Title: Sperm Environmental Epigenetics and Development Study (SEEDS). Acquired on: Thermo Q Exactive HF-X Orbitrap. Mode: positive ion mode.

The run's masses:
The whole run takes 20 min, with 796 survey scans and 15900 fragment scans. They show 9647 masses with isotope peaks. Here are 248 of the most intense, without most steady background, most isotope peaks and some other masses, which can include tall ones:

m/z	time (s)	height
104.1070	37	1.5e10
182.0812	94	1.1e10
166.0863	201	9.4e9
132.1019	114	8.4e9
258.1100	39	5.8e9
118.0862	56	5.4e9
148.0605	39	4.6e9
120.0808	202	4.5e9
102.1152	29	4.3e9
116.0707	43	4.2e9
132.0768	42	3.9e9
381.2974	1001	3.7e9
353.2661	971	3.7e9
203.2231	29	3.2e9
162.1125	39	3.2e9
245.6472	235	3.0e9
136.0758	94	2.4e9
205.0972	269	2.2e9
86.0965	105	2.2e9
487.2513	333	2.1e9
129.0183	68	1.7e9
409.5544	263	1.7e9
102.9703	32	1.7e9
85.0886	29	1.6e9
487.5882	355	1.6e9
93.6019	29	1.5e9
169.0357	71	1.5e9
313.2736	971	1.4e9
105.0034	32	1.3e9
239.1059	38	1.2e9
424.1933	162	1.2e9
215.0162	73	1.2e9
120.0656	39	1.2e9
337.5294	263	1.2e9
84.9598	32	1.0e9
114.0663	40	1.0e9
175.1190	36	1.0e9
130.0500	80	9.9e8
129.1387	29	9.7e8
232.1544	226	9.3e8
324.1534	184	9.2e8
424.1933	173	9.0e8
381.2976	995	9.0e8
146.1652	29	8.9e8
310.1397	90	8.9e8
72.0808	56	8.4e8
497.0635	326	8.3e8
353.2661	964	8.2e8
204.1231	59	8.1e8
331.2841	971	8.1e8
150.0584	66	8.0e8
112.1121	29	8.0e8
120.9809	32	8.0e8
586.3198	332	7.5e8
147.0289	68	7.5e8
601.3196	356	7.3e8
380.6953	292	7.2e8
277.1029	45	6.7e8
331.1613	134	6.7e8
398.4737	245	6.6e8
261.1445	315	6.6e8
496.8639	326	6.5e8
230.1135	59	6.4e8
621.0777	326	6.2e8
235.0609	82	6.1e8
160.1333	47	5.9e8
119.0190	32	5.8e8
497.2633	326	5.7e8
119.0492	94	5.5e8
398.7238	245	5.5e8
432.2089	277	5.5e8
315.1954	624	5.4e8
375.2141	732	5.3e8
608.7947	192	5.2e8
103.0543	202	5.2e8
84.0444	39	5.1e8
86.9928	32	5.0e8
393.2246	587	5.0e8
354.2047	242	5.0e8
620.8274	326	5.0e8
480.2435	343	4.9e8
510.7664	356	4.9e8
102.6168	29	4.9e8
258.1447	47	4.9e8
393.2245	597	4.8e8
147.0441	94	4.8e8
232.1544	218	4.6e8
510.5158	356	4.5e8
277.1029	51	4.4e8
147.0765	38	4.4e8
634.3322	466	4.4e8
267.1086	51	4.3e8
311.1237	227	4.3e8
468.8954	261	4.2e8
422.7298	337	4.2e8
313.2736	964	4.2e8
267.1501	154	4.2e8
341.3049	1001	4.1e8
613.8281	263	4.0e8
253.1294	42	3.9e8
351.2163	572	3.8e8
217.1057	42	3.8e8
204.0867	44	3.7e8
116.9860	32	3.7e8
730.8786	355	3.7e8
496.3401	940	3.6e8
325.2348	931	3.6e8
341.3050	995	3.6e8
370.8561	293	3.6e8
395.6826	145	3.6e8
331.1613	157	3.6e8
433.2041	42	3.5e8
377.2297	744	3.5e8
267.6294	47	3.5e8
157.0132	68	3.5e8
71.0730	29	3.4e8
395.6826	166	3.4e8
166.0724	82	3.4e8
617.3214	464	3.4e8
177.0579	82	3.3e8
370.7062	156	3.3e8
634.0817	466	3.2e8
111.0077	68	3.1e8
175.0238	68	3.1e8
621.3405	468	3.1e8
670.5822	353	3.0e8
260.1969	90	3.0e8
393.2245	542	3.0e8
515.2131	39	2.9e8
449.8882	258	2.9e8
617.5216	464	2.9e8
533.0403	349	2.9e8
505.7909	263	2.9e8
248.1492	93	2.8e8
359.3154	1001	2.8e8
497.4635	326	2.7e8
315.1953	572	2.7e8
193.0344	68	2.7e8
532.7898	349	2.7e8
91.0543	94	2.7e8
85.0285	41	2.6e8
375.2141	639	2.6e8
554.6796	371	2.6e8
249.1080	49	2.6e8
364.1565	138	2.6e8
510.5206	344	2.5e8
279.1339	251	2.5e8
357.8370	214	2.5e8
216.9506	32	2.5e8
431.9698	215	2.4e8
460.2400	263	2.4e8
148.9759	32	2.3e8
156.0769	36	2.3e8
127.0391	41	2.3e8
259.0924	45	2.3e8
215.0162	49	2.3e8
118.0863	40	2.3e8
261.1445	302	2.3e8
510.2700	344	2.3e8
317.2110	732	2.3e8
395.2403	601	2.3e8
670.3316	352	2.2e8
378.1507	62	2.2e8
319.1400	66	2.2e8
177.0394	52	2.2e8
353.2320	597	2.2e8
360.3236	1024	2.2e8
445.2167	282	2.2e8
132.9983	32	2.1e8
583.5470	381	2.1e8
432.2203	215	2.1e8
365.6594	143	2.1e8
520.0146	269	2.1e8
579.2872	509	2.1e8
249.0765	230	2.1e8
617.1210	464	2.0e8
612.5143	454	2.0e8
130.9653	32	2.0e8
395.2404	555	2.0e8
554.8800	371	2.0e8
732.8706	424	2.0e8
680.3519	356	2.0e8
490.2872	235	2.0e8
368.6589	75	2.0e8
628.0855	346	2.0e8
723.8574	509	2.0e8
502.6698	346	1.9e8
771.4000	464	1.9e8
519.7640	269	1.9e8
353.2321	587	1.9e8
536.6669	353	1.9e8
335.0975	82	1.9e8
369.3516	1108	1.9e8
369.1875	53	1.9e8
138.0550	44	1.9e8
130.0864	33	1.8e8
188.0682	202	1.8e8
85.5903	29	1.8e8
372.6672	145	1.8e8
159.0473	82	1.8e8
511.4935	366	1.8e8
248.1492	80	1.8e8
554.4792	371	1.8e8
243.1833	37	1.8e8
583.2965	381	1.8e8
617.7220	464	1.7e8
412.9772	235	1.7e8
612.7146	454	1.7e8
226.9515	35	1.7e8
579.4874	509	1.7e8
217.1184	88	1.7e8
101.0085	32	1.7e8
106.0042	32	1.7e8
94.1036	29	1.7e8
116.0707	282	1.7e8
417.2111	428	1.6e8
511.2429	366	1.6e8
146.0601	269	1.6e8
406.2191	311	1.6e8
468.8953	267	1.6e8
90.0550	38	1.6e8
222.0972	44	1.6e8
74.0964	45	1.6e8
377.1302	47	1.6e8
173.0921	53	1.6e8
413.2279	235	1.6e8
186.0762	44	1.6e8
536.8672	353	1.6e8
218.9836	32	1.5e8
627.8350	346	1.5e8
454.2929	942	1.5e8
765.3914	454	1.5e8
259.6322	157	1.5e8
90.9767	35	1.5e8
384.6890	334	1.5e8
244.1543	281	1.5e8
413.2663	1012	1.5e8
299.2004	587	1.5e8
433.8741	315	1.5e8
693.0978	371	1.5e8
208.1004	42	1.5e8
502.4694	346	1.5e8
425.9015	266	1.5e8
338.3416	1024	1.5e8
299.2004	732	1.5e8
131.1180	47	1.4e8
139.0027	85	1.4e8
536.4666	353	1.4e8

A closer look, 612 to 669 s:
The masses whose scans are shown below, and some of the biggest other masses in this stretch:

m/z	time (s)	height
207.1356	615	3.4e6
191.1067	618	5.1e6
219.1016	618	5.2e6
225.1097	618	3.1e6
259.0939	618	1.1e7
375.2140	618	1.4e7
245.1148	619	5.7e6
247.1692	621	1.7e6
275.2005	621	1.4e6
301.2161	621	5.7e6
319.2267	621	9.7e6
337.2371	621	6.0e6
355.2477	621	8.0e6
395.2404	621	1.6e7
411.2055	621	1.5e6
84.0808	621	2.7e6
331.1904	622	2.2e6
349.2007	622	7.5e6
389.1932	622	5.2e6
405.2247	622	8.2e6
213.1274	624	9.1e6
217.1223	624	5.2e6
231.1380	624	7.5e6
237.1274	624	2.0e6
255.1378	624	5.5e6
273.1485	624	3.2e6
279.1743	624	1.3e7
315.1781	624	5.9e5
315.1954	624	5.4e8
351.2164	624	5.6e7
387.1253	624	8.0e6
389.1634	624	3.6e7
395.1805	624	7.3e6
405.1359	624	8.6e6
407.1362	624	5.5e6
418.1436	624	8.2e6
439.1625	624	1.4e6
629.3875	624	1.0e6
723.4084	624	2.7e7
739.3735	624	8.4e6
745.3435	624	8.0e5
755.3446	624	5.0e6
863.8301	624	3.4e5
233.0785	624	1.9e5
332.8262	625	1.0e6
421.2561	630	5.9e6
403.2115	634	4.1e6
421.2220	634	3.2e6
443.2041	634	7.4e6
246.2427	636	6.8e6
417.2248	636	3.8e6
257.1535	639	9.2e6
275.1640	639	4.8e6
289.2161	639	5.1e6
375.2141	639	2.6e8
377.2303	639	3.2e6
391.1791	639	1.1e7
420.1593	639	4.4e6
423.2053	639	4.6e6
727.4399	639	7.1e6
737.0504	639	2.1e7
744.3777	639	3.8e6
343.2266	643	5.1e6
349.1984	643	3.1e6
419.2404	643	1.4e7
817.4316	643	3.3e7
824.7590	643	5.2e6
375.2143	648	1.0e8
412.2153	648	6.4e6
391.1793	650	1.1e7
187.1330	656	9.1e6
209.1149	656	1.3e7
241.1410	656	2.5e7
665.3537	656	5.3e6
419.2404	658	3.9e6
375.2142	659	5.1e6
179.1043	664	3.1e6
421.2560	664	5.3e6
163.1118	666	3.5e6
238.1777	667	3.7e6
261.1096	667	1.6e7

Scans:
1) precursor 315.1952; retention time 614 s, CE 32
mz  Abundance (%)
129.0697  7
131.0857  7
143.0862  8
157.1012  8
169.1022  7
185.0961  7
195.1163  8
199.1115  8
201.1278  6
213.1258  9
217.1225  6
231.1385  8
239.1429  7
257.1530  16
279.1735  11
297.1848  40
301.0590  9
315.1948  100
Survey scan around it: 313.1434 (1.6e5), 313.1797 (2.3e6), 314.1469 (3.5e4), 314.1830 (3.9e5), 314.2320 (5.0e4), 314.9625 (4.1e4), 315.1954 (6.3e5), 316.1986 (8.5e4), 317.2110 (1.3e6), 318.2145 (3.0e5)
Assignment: The ion is C20H27O3+. Estimated probability 1.00.
Peak formulas, by exact mass:
- 129.0697 C10H9+
- 131.0857 C10H11+
- 143.0862 C11H11+
- 157.1012 C12H13+
- 169.1022 C13H13+
- 185.0961 C13H13O+
- 195.1163 C15H15+
- 199.1115 C14H15O+
- 201.1278 C14H17O+
- 217.1225 C14H17O2+ (loss of C6H10O)
- 231.1385 C15H19O2+ (loss of C5H8O)
- 239.1429 C17H19O+ (loss of C3H8O2)
- 257.1530 C17H21O2+ (loss of C3H6O)
- 279.1735 C20H23O+ (loss of 2 H2O)
- 297.1848 C20H25O2+ (loss of H2O)
- 315.1948 C20H27O3+ (precursor)

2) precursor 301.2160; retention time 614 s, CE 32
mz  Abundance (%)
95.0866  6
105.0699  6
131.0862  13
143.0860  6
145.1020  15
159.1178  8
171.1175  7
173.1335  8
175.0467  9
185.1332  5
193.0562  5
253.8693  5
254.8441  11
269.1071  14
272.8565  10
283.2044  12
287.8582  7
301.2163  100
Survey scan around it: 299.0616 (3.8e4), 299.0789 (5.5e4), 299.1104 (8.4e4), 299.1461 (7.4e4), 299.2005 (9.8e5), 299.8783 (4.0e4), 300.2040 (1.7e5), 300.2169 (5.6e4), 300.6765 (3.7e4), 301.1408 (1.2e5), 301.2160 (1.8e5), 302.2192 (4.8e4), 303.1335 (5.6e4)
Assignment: The ion is C20H29O2+. Estimated probability 0.99.
Peak formulas, by exact mass:
- 95.0866 C7H11+
- 105.0699 C8H9+
- 131.0862 C10H11+
- 143.0860 C11H11+
- 145.1020 C11H13+
- 159.1178 C12H15+
- 171.1175 C13H15+
- 173.1335 C13H17+
- 185.1332 C14H17+
- 301.2163 C20H29O2+ (precursor)

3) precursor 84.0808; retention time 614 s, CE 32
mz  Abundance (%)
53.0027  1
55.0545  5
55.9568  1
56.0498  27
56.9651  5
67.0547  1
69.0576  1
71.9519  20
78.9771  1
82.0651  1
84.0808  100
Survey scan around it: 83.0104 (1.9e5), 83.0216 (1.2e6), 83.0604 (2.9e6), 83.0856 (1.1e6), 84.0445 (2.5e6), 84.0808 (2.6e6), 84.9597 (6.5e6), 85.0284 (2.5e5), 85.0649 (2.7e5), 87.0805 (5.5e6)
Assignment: The ion is C5H10N+. Estimated probability 1.00.
Chance of each structure:
- Prolinol, OCC1CCCN1 as [M+H-H2O]+ 0.18
- piperidin-3-ol, OC1CCCNC1 as [M+H-H2O]+ 0.10
- Tetrahydropyridine, C1=CNCCC1 as [M+H]+ 0.05
- none of these 0.67
Peak formulas, by exact mass:
- 55.0545 C4H7+ (loss of CH3N)
- 56.0498 C3H6N+ (loss of C2H4)
- 67.0547 C5H7+ (loss of NH3)
- 84.0808 C5H10N+ (precursor)

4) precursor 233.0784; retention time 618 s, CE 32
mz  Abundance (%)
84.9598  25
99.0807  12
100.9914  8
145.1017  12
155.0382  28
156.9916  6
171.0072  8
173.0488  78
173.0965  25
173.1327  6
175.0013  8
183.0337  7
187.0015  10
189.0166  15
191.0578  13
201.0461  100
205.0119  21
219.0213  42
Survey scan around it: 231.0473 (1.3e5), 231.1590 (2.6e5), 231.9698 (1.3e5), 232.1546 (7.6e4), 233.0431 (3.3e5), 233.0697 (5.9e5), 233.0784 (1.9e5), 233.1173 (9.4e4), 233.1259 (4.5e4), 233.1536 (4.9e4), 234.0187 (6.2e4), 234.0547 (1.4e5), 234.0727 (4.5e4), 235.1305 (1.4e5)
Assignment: Ion formula probably C11H14NaO4+. This spectrum alone may not be enough to confirm it. Much of the strong signal is not assigned to this ion. The spectrum may be mixed.

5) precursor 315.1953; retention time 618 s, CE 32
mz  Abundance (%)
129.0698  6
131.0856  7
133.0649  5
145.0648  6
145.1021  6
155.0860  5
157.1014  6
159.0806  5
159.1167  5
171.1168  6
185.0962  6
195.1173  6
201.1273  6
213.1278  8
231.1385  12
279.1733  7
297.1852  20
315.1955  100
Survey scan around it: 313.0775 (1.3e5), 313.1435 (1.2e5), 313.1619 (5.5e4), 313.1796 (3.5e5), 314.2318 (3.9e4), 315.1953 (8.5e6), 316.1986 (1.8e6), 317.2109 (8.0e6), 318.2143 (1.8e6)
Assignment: The ion is C20H27O3+. Estimated probability 1.00.
Peak formulas, by exact mass:
- 129.0698 C10H9+
- 131.0856 C10H11+
- 133.0649 C9H9O+
- 145.0648 C10H9O+
- 145.1021 C11H13+
- 155.0860 C12H11+
- 157.1014 C12H13+
- 159.0806 C11H11O+
- 159.1167 C12H15+
- 171.1168 C13H15+
- 185.0962 C13H13O+
- 195.1173 C15H15+
- 201.1273 C14H17O+
- 213.1278 C15H17O+
- 231.1385 C15H19O2+ (loss of C5H8O)
- 297.1852 C20H25O2+ (loss of H2O)
- 315.1955 C20H27O3+ (precursor)

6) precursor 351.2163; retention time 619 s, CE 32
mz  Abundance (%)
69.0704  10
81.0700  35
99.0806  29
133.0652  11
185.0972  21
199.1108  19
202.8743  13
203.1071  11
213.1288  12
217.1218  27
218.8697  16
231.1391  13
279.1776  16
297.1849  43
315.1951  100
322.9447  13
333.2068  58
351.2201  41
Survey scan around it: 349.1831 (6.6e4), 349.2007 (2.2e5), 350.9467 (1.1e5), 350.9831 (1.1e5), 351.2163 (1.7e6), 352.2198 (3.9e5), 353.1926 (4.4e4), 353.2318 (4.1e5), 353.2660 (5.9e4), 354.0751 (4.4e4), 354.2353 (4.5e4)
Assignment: Ion C20H31O5+, likely [M+H]+ of C20H30O5; structure open. Estimated probability 0.77.
Chance of each structure for C20H30O5 [M+H]+:
- 19-hydroxy-PGB2, CC(O)CCCC(O)C=CC1=C(CC=CCCCC(=O)O)C(=O)CC1 0.12
- none of these 0.88
Peak formulas, by exact mass:
- 69.0704 C5H9+
- 81.0700 C6H9+
- 99.0806 C6H11O+
- 133.0652 C9H9O+
- 185.0972 C13H13O+
- 203.1071 C13H15O2+
- 217.1218 C14H17O2+
- 231.1391 C15H19O2+
- 297.1849 C20H25O2+ (loss of 3 H2O)
- 315.1951 C20H27O3+ (loss of 2 H2O)
- 333.2068 C20H29O4+ (loss of H2O)
- 351.2201 C20H31O5+ (precursor)

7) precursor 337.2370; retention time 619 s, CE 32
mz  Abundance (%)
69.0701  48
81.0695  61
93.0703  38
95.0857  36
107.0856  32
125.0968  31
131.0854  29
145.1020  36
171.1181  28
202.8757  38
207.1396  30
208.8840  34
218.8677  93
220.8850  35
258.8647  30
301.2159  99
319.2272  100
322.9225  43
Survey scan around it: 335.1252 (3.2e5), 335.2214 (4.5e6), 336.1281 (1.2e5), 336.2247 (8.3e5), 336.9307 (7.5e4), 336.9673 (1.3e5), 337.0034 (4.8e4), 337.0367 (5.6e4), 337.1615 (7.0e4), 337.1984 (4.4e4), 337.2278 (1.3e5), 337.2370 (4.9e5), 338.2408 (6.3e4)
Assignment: The ion is C20H33O4+. Estimated probability 1.00.
Peak formulas, by exact mass:
- 69.0701 C5H9+
- 81.0695 C6H9+
- 93.0703 C7H9+
- 95.0857 C7H11+
- 107.0856 C8H11+
- 125.0968 C8H13O+
- 131.0854 C10H11+
- 145.1020 C11H13+
- 301.2159 C20H29O2+ (loss of 2 H2O)
- 319.2272 C20H31O3+ (loss of H2O)

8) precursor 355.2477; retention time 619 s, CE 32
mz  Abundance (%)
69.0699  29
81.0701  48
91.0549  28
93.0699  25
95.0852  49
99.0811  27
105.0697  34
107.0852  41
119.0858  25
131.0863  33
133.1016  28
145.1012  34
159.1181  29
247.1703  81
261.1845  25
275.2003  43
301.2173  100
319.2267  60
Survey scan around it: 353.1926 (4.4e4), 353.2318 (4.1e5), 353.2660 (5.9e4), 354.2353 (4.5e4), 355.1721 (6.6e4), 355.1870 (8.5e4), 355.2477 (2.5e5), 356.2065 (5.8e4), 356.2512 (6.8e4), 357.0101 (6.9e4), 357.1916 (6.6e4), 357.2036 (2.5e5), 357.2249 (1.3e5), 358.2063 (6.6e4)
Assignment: The ion is C20H35O5+. Estimated probability 1.00.
Chance of each structure for C20H34O5 [M+H]+:
- CC1CCC2(CO)C(C(=O)O)=CCCC2C1(C)CCC(CO)CCO 0.06
- dinoprost, CCCCCC(O)C=CC1C(O)CC(O)C1CC=CCCCC(=O)O 0.05
- none of these 0.89
Peak formulas, by exact mass:
- 69.0699 C5H9+
- 81.0701 C6H9+
- 91.0549 C7H7+
- 93.0699 C7H9+
- 95.0852 C7H11+
- 99.0811 C6H11O+
- 105.0697 C8H9+
- 107.0852 C8H11+
- 119.0858 C9H11+
- 131.0863 C10H11+
- 133.1016 C10H13+
- 145.1012 C11H13+
- 261.1845 C17H25O2+
- 275.2003 C18H27O2+
- 301.2173 C20H29O2+ (loss of 3 H2O)
- 319.2267 C20H31O3+ (loss of 2 H2O)

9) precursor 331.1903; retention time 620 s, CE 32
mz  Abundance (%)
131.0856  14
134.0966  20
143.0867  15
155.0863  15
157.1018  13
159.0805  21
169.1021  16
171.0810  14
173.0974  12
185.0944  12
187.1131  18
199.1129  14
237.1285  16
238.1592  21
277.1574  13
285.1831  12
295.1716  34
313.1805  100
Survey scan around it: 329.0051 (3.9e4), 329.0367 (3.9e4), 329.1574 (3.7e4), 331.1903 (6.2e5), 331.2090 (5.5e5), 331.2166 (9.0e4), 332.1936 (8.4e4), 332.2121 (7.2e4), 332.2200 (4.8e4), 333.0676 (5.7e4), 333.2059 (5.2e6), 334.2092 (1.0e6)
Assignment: The ion is C20H27O4+. Estimated probability 1.00.
Peak formulas, by exact mass:
- 131.0856 C10H11+
- 143.0867 C11H11+
- 155.0863 C12H11+
- 157.1018 C12H13+
- 159.0805 C11H11O+
- 169.1021 C13H13+
- 171.0810 C12H11O+
- 237.1285 C17H17O+
- 313.1805 C20H25O3+ (loss of H2O)

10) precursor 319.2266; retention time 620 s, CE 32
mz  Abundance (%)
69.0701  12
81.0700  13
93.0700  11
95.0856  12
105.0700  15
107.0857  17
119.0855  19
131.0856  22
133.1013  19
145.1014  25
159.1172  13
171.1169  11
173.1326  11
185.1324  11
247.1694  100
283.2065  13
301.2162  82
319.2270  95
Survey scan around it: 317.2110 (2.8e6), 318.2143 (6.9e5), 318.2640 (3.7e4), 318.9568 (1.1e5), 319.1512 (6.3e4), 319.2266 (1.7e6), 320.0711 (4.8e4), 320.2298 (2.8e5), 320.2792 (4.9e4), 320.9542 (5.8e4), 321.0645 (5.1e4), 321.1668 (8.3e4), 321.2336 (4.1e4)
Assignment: The ion is C20H31O3+. Estimated probability 1.00.
Peak formulas, by exact mass:
- 69.0701 C5H9+
- 81.0700 C6H9+
- 93.0700 C7H9+
- 95.0856 C7H11+
- 105.0700 C8H9+
- 107.0857 C8H11+
- 119.0855 C9H11+
- 131.0856 C10H11+
- 133.1013 C10H13+
- 145.1014 C11H13+
- 159.1172 C12H15+
- 171.1169 C13H15+
- 173.1326 C13H17+
- 185.1324 C14H17+
- 247.1694 C16H23O2+ (loss of C4H8O)
- 283.2065 C20H27O+ (loss of 2 H2O)
- 301.2162 C20H29O2+ (loss of H2O)
- 319.2270 C20H31O3+ (precursor)

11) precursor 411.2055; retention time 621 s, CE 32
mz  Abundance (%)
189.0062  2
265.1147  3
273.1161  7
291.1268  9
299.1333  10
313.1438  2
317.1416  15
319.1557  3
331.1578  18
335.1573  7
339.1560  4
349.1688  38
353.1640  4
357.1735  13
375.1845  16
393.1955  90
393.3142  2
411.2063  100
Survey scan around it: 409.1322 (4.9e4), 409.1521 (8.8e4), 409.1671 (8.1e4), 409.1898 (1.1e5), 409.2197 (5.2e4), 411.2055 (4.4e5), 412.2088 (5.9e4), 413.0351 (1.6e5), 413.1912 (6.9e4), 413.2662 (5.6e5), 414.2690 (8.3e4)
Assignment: Neutral losses: H2O to 393.1955, 2 H2O to 375.1845, 3 H2O to 357.1735. Formula: undetermined. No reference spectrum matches.

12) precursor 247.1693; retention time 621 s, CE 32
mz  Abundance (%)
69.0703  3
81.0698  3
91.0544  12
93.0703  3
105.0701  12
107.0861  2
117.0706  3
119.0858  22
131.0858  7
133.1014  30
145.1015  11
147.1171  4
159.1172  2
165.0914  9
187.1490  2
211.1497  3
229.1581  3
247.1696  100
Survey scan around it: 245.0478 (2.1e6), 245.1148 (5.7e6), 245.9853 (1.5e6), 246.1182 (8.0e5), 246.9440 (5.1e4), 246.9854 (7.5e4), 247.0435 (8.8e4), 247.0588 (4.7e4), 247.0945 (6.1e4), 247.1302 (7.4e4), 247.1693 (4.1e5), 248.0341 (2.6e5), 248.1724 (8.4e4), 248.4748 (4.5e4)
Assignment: The ion is C16H23O2+. Estimated probability 1.00.
Peak formulas, by exact mass:
- 69.0703 C5H9+
- 81.0698 C6H9+
- 91.0544 C7H7+
- 93.0703 C7H9+
- 105.0701 C8H9+
- 107.0861 C8H11+
- 117.0706 C9H9+
- 119.0858 C9H11+
- 131.0858 C10H11+
- 133.1014 C10H13+
- 145.1015 C11H13+
- 147.1171 C11H15+
- 159.1172 C12H15+ (loss of C4H8O2)
- 165.0914 C10H13O2+ (loss of C6H10)
- 187.1490 C14H19+ (loss of C2H4O2)
- 229.1581 C16H21O+ (loss of H2O)
- 247.1696 C16H23O2+ (precursor)

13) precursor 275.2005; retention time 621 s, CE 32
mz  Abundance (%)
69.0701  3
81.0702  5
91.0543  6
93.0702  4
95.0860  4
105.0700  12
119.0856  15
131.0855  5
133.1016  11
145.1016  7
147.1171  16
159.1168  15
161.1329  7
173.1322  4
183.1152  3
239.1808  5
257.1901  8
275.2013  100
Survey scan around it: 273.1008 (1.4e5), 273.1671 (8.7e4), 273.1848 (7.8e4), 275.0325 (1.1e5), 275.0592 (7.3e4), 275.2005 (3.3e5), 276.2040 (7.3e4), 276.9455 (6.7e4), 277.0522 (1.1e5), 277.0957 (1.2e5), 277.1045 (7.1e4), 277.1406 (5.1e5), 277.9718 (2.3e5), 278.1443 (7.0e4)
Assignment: The ion is C18H27O2+. Estimated probability 1.00. Likely class: Fatty Acyls.
Peak formulas, by exact mass:
- 69.0701 C5H9+
- 81.0702 C6H9+
- 91.0543 C7H7+
- 93.0702 C7H9+
- 95.0860 C7H11+
- 105.0700 C8H9+
- 119.0856 C9H11+
- 131.0855 C10H11+
- 133.1016 C10H13+
- 145.1016 C11H13+
- 147.1171 C11H15+
- 159.1168 C12H15+
- 161.1329 C12H17+
- 173.1322 C13H17+
- 257.1901 C18H25O+ (loss of H2O)
- 275.2013 C18H27O2+ (precursor)

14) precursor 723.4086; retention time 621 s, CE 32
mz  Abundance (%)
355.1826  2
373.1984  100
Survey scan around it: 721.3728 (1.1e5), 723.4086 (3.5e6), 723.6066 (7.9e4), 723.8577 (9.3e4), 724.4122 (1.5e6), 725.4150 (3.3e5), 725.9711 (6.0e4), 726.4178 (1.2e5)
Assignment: Elutes with scan 6, and together they fit one molecule, C20H30O5, as [M+H]+ there and [2M+Na]+ here. So this ion is probably C40H60NaO10+.
Peak formulas, by exact mass:
- 373.1984 C20H30NaO5+

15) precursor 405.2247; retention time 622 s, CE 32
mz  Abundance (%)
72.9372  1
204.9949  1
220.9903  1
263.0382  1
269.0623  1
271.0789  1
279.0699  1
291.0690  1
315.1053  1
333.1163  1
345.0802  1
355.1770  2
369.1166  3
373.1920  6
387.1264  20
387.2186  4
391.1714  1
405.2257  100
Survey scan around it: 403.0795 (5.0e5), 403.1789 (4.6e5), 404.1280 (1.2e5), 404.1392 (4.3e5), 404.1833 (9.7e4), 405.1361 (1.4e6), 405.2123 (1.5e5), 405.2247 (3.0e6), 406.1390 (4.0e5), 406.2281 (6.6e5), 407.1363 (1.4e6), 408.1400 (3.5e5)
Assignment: The ion is C21H34NaO6+. This scan alone may not settle the call.

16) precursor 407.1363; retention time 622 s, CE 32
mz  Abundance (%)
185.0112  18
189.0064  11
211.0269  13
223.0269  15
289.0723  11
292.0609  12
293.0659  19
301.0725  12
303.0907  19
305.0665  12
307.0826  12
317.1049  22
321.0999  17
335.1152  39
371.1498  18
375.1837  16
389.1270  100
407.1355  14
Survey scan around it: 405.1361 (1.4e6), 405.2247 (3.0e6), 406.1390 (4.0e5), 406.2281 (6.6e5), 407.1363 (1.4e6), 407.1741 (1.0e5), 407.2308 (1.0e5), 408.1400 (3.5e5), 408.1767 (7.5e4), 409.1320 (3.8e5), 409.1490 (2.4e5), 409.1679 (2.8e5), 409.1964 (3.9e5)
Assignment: Neutral losses: H2O to 389.1270. Formula: undetermined. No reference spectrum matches.

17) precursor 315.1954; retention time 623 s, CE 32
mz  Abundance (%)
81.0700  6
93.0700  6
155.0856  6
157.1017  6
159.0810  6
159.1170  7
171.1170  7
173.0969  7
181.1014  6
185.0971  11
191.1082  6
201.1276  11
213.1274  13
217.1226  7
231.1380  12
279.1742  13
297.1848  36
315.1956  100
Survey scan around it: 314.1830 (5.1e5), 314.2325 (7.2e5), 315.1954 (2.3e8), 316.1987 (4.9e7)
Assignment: Comes out with scan 6, and the two masses fit one molecule, C20H30O5, as [M+H]+ there and [M+H-2H2O]+ here. That would make the ion C20H27O3+.
Peak formulas, by exact mass:
- 81.0700 C6H9+
- 93.0700 C7H9+
- 155.0856 C12H11+
- 157.1017 C12H13+
- 159.0810 C11H11O+
- 159.1170 C12H15+
- 171.1170 C13H15+
- 173.0969 C12H13O+
- 181.1014 C14H13+
- 185.0971 C13H13O+
- 201.1276 C14H17O+
- 213.1274 C15H17O+
- 217.1226 C14H17O2+ (loss of C6H10O)
- 231.1380 C15H19O2+ (loss of C5H8O)
- 279.1742 C20H23O+ (loss of 2 H2O)
- 297.1848 C20H25O2+ (loss of H2O)
- 315.1956 C20H27O3+ (precursor)

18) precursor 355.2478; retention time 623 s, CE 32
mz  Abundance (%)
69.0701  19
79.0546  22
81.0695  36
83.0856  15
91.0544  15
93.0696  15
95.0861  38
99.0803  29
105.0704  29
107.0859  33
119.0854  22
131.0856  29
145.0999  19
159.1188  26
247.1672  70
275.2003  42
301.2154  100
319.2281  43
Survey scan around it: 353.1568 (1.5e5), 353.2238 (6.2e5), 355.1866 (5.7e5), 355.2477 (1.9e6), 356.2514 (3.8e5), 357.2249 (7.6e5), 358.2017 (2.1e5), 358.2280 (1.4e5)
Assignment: The ion is C20H35O5+. Estimated probability 1.00.
Chance of each structure for C20H34O5 [M+H]+:
- CC1CCC2(CO)C(C(=O)O)=CCCC2C1(C)CCC(CO)CCO 0.06
- dinoprost, CCCCCC(O)C=CC1C(O)CC(O)C1CC=CCCCC(=O)O 0.05
- none of these 0.89
Peak formulas, by exact mass:
- 69.0701 C5H9+
- 79.0546 C6H7+
- 81.0695 C6H9+
- 83.0856 C6H11+
- 91.0544 C7H7+
- 93.0696 C7H9+
- 95.0861 C7H11+
- 99.0803 C6H11O+
- 105.0704 C8H9+
- 107.0859 C8H11+
- 119.0854 C9H11+
- 131.0856 C10H11+
- 275.2003 C18H27O2+
- 301.2154 C20H29O2+ (loss of 3 H2O)
- 319.2281 C20H31O3+ (loss of 2 H2O)

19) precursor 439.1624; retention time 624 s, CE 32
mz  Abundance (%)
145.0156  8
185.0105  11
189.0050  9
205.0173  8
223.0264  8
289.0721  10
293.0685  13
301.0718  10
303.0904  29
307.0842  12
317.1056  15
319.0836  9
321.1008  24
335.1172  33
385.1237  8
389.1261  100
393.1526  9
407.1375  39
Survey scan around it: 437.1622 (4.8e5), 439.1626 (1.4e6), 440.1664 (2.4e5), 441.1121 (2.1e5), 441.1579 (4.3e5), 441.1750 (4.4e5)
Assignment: Neutral losses: CH4O to 407.1375. Candidate ion formulas, none certain: C21H28ClN2O6+ 0.17. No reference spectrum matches.

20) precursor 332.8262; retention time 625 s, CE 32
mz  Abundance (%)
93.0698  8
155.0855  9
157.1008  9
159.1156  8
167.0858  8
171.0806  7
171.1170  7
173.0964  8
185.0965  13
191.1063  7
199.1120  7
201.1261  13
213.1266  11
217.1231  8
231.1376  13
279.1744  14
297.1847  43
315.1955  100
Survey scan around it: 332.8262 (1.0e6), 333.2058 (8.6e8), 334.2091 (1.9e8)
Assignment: By mass alone: 93.0698 C7H9+. Formula: undetermined. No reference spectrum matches. The spectrum may be mixed.

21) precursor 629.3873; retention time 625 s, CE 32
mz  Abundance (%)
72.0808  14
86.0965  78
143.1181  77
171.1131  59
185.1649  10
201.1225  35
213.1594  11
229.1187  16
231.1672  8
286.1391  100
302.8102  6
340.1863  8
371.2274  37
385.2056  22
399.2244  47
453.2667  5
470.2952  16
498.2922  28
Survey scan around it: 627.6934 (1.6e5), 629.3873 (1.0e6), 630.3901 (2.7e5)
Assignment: Ion formula probably C29H53N6O9+. Estimated probability 0.82.
Peak formulas, by exact mass:
- 72.0808 C4H10N+
- 86.0965 C5H12N+
- 143.1181 C7H15N2O+
- 171.1131 C8H15N2O2+
- 185.1649 C10H21N2O+
- 213.1594 C11H21N2O2+
- 229.1187 C10H17N2O4+
- 286.1391 C12H20N3O5+
- 340.1863 C16H26N3O5+
- 371.2274 C16H35O9+
- 399.2244 C18H31N4O6+
- 453.2667 C17H37N6O8+
- 498.2922 C23H40N5O7+

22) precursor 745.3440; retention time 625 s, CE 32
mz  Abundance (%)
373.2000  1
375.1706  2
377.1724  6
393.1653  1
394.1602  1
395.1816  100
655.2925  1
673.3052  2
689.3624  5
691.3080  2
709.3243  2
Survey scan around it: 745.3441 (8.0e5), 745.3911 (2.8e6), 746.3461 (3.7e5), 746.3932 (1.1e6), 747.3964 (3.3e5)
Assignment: Candidate ion formulas, none certain: C40H49N4O10+ 0.10. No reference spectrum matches. The spectrum may be mixed.

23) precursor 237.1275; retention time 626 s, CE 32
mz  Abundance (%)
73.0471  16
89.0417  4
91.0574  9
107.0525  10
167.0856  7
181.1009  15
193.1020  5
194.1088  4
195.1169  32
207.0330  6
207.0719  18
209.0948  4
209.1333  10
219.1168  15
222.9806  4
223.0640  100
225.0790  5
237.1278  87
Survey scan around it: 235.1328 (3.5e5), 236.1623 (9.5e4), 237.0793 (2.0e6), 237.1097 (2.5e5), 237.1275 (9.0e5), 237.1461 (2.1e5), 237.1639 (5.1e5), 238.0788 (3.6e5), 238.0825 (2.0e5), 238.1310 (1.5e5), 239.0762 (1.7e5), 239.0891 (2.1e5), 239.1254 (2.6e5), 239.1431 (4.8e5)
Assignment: The ion is C17H17O+. This scan alone may not settle the call. The spectrum may be mixed.

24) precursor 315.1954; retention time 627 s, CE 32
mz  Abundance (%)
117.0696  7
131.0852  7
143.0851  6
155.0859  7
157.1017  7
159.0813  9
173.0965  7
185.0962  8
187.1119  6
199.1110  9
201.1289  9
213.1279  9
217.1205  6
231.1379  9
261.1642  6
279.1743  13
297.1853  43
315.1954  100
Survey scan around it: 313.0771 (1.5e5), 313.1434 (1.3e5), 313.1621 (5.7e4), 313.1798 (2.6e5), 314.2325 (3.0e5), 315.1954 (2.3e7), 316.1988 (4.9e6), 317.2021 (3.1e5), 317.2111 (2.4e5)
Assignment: Comes out with scan 6, and the two masses fit one molecule, C20H30O5, as [M+H]+ there and [M+H-2H2O]+ here. So this ion is probably C20H27O3+.
Peak formulas, by exact mass:
- 117.0696 C9H9+
- 131.0852 C10H11+
- 143.0851 C11H11+
- 155.0859 C12H11+
- 157.1017 C12H13+
- 159.0813 C11H11O+
- 173.0965 C12H13O+
- 185.0962 C13H13O+
- 187.1119 C13H15O+
- 199.1110 C14H15O+
- 213.1279 C15H17O+
- 231.1379 C15H19O2+ (loss of C5H8O)
- 261.1642 C20H21+ (loss of 3 H2O)
- 279.1743 C20H23O+ (loss of 2 H2O)
- 297.1853 C20H25O2+ (loss of H2O)
- 315.1954 C20H27O3+ (precursor)

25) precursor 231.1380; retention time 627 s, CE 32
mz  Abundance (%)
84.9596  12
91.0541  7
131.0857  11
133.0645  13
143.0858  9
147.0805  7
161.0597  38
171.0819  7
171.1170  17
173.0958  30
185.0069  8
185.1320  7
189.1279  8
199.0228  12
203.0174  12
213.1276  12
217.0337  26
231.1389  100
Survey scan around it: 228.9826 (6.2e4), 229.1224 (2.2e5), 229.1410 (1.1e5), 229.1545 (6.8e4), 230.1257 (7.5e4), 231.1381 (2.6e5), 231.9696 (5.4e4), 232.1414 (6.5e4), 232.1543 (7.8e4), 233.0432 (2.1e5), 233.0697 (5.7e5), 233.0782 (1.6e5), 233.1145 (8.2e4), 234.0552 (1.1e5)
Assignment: This mass peaks at the same time as that of scan 1, which has this ion among its fragments, so it may be a piece broken off in the ion source. Going by this scan only: The ion is C15H19O2+. Estimated probability 0.99.
Peak formulas, by exact mass:
- 91.0541 C7H7+
- 131.0857 C10H11+
- 133.0645 C9H9O+ (loss of C6H10O)
- 143.0858 C11H11+ (loss of C4H8O2)
- 147.0805 C10H11O+ (loss of C5H8O)
- 161.0597 C10H9O2+ (loss of C5H10)
- 171.1170 C13H15+ (loss of C2H4O2)
- 173.0958 C12H13O+ (loss of C3H6O)
- 185.1320 C14H17+ (loss of CH2O2)
- 189.1279 C13H17O+ (loss of C2H2O)
- 213.1276 C15H17O+ (loss of H2O)
- 231.1389 C15H19O2+ (precursor)

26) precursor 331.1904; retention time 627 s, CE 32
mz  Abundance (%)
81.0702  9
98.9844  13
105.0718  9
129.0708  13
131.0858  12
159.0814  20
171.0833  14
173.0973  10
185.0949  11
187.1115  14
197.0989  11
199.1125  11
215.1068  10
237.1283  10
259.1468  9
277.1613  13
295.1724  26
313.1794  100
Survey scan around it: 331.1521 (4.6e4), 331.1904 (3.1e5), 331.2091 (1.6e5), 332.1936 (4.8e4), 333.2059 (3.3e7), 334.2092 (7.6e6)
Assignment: The ion is C20H27O4+. Estimated probability 0.96.
Peak formulas, by exact mass:
- 81.0702 C6H9+
- 129.0708 C10H9+
- 131.0858 C10H11+
- 159.0814 C11H11O+
- 187.1115 C13H15O+
- 199.1125 C14H15O+
- 215.1068 C14H15O2+
- 237.1283 C17H17O+
- 313.1794 C20H25O3+ (loss of H2O)

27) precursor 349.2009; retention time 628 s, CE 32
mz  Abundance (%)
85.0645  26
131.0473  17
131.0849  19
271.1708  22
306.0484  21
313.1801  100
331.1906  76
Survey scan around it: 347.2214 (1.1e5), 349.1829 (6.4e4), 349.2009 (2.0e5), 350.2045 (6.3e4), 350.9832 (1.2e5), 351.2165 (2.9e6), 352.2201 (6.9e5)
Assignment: The ion is C20H29O5+. Estimated probability 0.99.
Peak formulas, by exact mass:
- 85.0645 C5H9O+
- 131.0849 C10H11+
- 313.1801 C20H25O3+ (loss of 2 H2O)
- 331.1906 C20H27O4+ (loss of H2O)

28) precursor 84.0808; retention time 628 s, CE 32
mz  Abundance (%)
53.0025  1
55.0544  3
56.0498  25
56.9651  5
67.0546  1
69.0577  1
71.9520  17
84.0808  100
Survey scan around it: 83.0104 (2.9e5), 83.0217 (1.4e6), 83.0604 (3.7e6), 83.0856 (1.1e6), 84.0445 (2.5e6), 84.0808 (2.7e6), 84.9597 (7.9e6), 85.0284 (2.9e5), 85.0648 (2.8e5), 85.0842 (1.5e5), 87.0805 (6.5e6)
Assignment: The ion is C5H10N+. Estimated probability 1.00.
Chance of each structure:
- Prolinol, OCC1CCCN1 as [M+H-H2O]+ 0.19
- piperidin-3-ol, OC1CCCNC1 as [M+H-H2O]+ 0.10
- Tetrahydropyridine, C1=CNCCC1 as [M+H]+ 0.05
- none of these 0.66
Peak formulas, by exact mass:
- 55.0544 C4H7+ (loss of CH3N)
- 56.0498 C3H6N+ (loss of C2H4)
- 67.0546 C5H7+ (loss of NH3)
- 84.0808 C5H10N+ (precursor)

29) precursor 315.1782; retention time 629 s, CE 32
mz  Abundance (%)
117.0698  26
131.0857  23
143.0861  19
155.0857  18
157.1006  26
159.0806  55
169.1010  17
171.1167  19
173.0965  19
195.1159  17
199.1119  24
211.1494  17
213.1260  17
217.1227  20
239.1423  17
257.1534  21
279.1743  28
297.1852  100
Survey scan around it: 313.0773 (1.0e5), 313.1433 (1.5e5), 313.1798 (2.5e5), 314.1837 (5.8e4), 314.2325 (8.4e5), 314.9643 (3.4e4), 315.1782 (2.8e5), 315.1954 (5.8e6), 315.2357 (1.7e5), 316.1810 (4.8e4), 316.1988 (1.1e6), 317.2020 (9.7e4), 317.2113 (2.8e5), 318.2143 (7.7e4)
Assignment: By mass alone: 171.1167 C13H15+, 169.1010 C13H13+, 155.0857 C12H11+, 143.0861 C11H11+, 131.0857 C10H11+, 117.0698 C9H9+. Formula: undetermined. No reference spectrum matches. The spectrum may be mixed.

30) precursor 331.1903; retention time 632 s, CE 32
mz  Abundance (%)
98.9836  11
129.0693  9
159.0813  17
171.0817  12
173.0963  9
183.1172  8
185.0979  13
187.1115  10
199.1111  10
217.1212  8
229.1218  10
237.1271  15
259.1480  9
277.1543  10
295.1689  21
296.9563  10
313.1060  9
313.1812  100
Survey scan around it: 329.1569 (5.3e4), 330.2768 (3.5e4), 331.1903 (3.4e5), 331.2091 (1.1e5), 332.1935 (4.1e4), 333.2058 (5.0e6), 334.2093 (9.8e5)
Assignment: Comes out with scan 27, whose fragments include this mass, so it may be a piece broken off in the ion source. From this scan alone: The ion is C20H27O4+. Estimated probability 0.96.
Peak formulas, by exact mass:
- 129.0693 C10H9+
- 159.0813 C11H11O+
- 173.0963 C12H13O+
- 183.1172 C14H15+
- 187.1115 C13H15O+
- 199.1111 C14H15O+
- 229.1218 C15H17O2+
- 237.1271 C17H17O+
- 259.1480 C20H19+
- 295.1689 C20H23O2+ (loss of 2 H2O)
- 313.1812 C20H25O3+ (loss of H2O)

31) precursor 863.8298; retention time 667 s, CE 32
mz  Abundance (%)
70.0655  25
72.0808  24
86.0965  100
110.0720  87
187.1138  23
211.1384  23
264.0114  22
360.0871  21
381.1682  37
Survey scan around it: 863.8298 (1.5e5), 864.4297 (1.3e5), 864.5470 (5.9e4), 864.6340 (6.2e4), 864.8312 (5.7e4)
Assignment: By mass alone: 86.0965 C5H12N+, 72.0808 C4H10N+, 70.0655 C4H8N+. Often a marker: 86.0965 (leucine or isoleucine immonium), 70.0655 (proline immonium); isomers are possible. Formula: undetermined. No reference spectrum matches. The spectrum may be mixed.

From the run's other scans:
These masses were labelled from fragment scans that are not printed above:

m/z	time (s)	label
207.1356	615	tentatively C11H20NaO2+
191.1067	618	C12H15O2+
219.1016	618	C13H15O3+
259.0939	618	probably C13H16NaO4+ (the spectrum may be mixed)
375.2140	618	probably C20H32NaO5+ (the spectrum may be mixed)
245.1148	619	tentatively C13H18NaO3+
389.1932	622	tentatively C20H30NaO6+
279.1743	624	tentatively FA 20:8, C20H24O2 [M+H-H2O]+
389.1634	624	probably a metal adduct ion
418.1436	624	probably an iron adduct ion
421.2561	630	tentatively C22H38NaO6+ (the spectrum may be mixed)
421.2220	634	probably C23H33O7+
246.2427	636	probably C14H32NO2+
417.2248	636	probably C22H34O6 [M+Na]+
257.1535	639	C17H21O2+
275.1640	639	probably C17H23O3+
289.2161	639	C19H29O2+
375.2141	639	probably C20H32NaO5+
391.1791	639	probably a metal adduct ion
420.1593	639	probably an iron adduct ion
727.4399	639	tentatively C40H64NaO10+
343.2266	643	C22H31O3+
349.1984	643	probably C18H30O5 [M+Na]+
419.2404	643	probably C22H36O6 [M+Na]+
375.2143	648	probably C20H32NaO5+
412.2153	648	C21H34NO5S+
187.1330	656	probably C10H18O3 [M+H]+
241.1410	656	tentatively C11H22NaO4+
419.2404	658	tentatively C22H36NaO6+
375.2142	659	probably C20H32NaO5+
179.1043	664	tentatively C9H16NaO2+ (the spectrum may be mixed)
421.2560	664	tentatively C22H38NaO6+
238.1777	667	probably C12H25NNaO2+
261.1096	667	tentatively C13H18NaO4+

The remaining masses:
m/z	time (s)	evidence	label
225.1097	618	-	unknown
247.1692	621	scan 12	C16H23O2+
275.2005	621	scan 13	C18H27O2+
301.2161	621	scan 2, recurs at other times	C20H29O2+ (perhaps background, or a peak's tail)
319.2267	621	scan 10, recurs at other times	C20H31O3+ (perhaps background, or a peak's tail)
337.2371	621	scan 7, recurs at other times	C20H33O4+ (perhaps background, or a peak's tail)
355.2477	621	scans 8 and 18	C20H35O5+
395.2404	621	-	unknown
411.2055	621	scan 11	unknown
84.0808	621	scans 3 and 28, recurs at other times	C5H10N+ (perhaps background, or a peak's tail)
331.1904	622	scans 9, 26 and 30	C20H27O4+
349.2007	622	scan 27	C20H29O5+
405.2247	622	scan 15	probably C21H34NaO6+
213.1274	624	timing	probably an in-source fragment of the molecule that gives 231.1380 (C15H19O2+)
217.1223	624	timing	probably an in-source fragment of the molecule that gives 351.2164 (C20H30O5)
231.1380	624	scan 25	C15H19O2+
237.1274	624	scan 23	probably C17H17O+ (the spectrum may be mixed)
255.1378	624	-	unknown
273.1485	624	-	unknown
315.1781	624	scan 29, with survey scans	probably an isotope peak of 313.1797
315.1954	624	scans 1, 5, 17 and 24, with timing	probably [M+H-2H2O]+ of the molecule that gives 351.2164 (C20H30O5)
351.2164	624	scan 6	probably C20H30O5 [M+H]+
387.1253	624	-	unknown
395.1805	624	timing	probably [M+2Na-H]+ of the molecule that gives 351.2164 (C20H30O5)
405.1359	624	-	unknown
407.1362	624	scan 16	unknown
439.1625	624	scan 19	unknown
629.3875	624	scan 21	tentatively C29H53N6O9+
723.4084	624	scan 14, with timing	probably [2M+Na]+ of the molecule that gives 351.2164 (C20H30O5)
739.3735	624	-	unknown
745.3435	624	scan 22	unknown
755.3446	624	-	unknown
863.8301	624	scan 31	unknown
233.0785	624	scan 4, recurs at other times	tentatively C11H14NaO4+ (the spectrum may be mixed) (perhaps background, or a peak's tail)
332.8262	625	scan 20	unknown
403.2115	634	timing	probably [M+H-H2O]+ of the molecule that gives 421.2220 (C23H32O7)
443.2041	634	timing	probably [M+Na]+ of the molecule that gives 421.2220 (C23H32O7)
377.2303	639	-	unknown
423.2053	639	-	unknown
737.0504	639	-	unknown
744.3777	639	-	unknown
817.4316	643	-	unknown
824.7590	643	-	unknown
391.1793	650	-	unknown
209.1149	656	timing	probably [M+Na]+ of the molecule that gives 187.1330 (C10H18O3)
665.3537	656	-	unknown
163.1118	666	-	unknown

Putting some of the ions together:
- At 624 s, 5 masses probably come from one molecule, C20H30O5: 351.2164 [M+H]+, 315.1954 [M+H-2H2O]+, 395.1805 [M+2Na-H]+, 723.4084 [2M+Na]+ and 217.1223 fragment.
- At 634 s, 3 masses probably come from one molecule, C23H32O7: 421.2220 [M+H]+, 443.2041 [M+Na]+ and 403.2115 [M+H-H2O]+.
- At 656 s, 2 masses probably come from one molecule, C10H18O3: 187.1330 [M+H]+ and 209.1149 [M+Na]+.